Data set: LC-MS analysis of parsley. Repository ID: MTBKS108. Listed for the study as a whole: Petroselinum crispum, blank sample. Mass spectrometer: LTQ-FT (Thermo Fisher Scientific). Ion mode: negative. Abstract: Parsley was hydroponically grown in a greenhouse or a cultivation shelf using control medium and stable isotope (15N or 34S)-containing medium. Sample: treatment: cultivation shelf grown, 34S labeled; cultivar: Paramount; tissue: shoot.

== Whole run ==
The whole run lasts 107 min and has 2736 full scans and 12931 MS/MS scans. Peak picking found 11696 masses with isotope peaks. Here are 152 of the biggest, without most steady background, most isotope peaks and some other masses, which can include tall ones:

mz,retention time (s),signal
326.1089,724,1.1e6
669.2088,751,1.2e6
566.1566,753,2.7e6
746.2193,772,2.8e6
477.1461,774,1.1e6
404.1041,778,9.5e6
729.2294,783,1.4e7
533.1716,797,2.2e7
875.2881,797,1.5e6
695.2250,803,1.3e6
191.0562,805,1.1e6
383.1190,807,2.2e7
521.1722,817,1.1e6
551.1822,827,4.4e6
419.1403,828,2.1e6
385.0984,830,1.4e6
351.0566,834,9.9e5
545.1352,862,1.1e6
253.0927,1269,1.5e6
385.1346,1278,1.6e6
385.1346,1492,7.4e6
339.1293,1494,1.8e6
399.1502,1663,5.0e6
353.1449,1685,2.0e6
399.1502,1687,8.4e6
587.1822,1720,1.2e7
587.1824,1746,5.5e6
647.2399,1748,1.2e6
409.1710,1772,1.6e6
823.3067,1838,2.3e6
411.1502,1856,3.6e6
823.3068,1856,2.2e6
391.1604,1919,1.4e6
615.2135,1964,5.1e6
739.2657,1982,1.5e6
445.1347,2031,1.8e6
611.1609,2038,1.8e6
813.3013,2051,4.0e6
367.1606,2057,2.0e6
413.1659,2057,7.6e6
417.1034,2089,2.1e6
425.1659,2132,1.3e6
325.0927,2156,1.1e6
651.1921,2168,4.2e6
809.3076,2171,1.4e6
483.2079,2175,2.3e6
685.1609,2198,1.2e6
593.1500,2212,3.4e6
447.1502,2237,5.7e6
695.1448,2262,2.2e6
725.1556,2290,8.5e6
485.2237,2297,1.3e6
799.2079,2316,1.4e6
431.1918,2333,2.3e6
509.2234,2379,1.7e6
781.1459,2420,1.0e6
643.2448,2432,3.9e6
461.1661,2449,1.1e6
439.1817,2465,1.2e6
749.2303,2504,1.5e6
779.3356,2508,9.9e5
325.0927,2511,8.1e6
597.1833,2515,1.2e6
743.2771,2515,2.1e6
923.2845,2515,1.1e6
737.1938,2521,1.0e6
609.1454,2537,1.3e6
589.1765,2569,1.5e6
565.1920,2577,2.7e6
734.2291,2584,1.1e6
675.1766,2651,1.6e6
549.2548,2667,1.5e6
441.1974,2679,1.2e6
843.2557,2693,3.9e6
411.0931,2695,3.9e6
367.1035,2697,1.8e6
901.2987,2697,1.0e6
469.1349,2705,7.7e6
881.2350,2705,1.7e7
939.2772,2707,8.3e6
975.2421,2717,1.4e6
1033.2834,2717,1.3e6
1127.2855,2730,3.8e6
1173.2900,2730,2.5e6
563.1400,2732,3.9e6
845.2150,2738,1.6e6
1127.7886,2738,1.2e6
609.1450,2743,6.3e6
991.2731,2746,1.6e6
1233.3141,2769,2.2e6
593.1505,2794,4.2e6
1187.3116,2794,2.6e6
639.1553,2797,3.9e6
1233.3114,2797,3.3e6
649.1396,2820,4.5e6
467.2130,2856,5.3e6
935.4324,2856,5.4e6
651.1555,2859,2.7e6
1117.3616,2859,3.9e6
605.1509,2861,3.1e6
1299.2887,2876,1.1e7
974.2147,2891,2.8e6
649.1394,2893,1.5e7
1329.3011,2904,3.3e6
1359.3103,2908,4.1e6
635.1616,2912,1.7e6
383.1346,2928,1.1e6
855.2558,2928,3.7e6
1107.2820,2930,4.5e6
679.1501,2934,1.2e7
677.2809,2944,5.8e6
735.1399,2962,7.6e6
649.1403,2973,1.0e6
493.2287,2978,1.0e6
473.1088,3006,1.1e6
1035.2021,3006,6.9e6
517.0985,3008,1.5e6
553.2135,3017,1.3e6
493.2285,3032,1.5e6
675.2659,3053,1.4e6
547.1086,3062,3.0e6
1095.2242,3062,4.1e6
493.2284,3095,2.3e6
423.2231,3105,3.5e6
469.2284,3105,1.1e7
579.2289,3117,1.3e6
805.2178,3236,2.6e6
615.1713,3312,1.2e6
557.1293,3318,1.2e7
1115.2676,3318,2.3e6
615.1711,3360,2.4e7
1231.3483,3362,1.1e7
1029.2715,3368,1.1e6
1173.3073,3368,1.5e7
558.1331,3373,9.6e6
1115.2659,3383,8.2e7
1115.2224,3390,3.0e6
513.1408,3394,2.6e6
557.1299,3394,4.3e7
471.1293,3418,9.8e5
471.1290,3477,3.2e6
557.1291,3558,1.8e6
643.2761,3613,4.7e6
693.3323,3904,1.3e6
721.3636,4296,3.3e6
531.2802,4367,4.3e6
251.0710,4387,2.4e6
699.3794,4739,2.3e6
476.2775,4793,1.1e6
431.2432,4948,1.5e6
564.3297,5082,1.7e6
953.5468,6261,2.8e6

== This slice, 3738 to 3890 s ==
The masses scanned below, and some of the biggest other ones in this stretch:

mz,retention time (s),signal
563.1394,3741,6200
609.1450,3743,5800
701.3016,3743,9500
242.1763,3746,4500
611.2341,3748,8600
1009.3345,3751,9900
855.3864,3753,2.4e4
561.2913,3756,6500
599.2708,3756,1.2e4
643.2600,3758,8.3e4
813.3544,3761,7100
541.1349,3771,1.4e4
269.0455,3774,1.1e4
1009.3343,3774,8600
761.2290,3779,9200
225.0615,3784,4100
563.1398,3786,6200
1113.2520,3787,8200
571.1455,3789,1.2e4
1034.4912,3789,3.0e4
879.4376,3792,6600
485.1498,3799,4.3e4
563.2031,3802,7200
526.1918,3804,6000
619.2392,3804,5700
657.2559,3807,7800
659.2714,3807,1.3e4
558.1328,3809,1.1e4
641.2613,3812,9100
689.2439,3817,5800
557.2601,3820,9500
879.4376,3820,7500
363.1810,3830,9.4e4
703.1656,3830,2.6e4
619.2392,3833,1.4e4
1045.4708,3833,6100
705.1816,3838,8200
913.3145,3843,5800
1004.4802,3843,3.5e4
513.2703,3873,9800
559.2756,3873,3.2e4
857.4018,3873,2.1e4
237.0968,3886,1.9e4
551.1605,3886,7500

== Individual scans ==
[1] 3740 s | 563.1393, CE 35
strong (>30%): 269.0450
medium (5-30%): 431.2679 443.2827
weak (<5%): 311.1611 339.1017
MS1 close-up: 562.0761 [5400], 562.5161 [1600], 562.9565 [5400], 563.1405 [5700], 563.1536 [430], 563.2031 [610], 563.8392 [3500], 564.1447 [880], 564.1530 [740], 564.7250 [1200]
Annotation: Ion formula probably C26H27O14-. Confidence 0.66. The spectrum may be mixed.
Peak assignments: 269.0450 C15H9O5-
Structure candidates for C26H28O14 [M-H]-, most likely first: Apiin, O=c1cc(-c2ccc(O)cc2)oc2cc(OC3OC(CO)C(O)C(O)C3OC3OCC(O)(CO)C3O)cc(O)c12: 0.29; none of these: 0.71

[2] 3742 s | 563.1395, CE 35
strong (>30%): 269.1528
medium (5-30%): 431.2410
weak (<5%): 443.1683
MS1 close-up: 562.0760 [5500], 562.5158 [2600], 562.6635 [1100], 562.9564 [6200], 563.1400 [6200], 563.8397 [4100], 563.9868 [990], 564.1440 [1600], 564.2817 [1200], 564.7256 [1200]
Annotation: Ion formula probably C26H27O14-. This ion alone may not settle the call. The spectrum may be mixed.

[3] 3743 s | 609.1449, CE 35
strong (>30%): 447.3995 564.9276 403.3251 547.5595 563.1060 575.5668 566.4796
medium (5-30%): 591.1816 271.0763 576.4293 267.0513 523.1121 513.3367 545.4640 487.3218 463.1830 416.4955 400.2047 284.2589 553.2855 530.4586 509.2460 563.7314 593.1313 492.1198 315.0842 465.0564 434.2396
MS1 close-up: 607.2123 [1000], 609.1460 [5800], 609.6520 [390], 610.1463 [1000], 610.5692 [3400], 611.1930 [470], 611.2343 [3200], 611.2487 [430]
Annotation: Ion formula probably C27H29O16-. Much of the strong signal is not assigned to this ion.

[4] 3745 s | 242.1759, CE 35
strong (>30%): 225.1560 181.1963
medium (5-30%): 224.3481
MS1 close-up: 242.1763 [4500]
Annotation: Ion formula probably C13H24NO3-. A better scan would help confirm this. Much of the strong signal is not assigned to this ion.

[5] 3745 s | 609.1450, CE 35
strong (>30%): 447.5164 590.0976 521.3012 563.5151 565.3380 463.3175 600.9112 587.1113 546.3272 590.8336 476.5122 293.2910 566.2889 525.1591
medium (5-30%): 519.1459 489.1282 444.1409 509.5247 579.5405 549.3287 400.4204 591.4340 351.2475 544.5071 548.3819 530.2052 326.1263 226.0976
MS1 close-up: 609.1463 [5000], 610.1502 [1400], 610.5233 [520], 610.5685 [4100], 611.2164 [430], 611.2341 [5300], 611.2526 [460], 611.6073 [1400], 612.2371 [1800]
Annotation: Ion formula probably C27H29O16-. Much of the strong signal is not assigned to this ion.

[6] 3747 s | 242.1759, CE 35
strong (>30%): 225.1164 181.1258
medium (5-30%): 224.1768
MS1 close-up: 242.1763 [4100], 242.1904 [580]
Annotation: Ion formula probably C13H24NO3-. Much of the strong signal is not assigned to this ion.

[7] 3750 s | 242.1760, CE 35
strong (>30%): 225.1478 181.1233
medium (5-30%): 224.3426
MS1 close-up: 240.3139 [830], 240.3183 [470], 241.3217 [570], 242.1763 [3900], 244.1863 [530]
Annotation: Ion formula probably C13H24NO3-.

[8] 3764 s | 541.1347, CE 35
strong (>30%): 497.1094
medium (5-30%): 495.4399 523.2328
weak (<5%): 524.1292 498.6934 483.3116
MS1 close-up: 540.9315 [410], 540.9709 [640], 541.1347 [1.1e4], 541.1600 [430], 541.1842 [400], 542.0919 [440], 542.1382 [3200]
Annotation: Formula candidates: C27H25O12- 0.76. The first would be C27H26O12 as [M-H]-. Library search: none.

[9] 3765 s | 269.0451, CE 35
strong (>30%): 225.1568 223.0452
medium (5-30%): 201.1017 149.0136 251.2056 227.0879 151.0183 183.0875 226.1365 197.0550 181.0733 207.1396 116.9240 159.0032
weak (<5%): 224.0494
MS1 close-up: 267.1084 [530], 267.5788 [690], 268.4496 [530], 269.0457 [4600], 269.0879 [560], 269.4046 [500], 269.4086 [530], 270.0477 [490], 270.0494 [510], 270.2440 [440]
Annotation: Ion formula probably C15H9O5-. A better scan would help confirm this. Much of the strong signal is not assigned to this ion.

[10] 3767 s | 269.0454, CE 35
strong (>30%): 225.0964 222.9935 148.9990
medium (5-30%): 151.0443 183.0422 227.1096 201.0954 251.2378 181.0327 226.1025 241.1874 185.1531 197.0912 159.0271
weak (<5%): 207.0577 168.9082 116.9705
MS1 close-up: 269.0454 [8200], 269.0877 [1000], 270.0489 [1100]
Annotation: Ion formula probably C15H9O5-. Much of the strong signal is not assigned to this ion.

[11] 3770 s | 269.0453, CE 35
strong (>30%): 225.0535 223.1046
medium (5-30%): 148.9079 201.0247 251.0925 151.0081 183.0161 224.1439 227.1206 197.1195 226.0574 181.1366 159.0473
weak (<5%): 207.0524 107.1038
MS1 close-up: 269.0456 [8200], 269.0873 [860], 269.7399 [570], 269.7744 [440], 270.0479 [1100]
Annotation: Ion formula probably C15H9O5-. Much of the strong signal is not assigned to this ion.

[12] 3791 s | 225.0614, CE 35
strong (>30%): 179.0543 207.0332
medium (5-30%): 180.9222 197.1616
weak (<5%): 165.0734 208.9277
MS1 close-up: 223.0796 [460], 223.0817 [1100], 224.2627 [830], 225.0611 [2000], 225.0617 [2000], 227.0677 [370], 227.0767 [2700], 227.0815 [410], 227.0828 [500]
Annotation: Ion formula probably C7H13O8-. The spectrum may be mixed.

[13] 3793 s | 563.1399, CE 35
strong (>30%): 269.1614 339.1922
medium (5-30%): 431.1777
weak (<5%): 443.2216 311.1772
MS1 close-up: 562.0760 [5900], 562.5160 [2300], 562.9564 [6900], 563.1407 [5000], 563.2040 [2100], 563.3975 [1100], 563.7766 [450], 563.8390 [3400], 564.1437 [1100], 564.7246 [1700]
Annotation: Formula candidates: C20H28N4O13P- 0.22. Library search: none. The spectrum may be mixed.

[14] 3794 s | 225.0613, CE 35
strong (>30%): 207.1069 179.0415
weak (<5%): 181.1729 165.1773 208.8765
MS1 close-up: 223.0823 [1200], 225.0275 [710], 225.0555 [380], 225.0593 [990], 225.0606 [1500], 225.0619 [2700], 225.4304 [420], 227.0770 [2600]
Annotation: Ion formula probably C7H13O8-. A better scan would help confirm this. Much of the strong signal is not assigned to this ion. The spectrum may be mixed.

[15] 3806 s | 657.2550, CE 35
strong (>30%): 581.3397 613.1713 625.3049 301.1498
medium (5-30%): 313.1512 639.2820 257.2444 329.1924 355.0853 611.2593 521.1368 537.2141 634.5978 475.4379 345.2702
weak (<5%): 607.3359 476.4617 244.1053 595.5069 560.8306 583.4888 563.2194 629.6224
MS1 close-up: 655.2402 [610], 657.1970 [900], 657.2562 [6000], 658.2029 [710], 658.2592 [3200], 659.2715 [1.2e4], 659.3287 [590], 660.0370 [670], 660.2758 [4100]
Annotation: Ion formula probably C34H41O13-. Much of the strong signal is not assigned to this ion.

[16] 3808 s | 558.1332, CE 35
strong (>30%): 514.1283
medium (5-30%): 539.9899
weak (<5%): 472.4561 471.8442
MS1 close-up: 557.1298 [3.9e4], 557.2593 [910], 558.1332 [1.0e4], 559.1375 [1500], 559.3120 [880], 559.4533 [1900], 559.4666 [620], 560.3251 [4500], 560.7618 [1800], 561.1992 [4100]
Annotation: Formula candidates: C35H22F2NO2S- 0.09. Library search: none.

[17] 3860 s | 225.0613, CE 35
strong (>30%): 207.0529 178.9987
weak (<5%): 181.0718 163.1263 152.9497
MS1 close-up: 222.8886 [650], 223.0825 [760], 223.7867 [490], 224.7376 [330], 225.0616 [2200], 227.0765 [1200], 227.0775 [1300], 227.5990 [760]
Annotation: Ion formula probably C7H13O8-.

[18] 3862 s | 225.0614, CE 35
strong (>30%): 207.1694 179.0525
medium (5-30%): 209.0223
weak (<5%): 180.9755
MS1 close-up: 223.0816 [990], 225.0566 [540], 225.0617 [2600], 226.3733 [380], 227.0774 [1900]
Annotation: Ion formula probably C7H13O8-. Much of the strong signal is not assigned to this ion.

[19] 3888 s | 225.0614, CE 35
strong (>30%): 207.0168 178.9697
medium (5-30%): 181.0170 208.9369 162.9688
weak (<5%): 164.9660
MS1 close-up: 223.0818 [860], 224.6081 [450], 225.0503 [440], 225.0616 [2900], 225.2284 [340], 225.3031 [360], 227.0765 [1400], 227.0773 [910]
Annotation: Ion formula probably C7H13O8-. Much of the strong signal is not assigned to this ion.

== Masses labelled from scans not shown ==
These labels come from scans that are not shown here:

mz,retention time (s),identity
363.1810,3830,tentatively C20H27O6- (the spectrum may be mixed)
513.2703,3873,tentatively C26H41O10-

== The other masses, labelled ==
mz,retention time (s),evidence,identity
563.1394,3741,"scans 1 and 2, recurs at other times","tentatively C26H27O14- (the spectrum may be mixed) (perhaps background, or a peak's tail)"
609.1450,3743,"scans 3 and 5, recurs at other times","tentatively C27H29O16- (the spectrum may be mixed) (perhaps background, or a peak's tail)"
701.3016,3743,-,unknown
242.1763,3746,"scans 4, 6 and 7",tentatively C13H24NO3- (the spectrum may be mixed)
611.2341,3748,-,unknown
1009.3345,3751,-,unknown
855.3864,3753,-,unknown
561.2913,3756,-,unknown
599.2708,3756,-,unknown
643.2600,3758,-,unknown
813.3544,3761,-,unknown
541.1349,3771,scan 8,unknown
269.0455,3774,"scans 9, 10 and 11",tentatively C15H9O5- (the spectrum may be mixed)
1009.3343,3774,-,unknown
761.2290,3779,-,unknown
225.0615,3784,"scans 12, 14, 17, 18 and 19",tentatively C7H13O8- (the spectrum may be mixed)
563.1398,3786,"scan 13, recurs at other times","unknown (perhaps background, or a peak's tail)"
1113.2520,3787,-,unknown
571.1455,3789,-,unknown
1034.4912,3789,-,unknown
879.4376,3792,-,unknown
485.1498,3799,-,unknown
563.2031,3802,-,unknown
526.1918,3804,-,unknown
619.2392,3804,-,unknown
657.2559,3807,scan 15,tentatively C34H41O13- (the spectrum may be mixed)
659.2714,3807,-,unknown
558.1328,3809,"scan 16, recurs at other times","unknown (perhaps background, or a peak's tail)"
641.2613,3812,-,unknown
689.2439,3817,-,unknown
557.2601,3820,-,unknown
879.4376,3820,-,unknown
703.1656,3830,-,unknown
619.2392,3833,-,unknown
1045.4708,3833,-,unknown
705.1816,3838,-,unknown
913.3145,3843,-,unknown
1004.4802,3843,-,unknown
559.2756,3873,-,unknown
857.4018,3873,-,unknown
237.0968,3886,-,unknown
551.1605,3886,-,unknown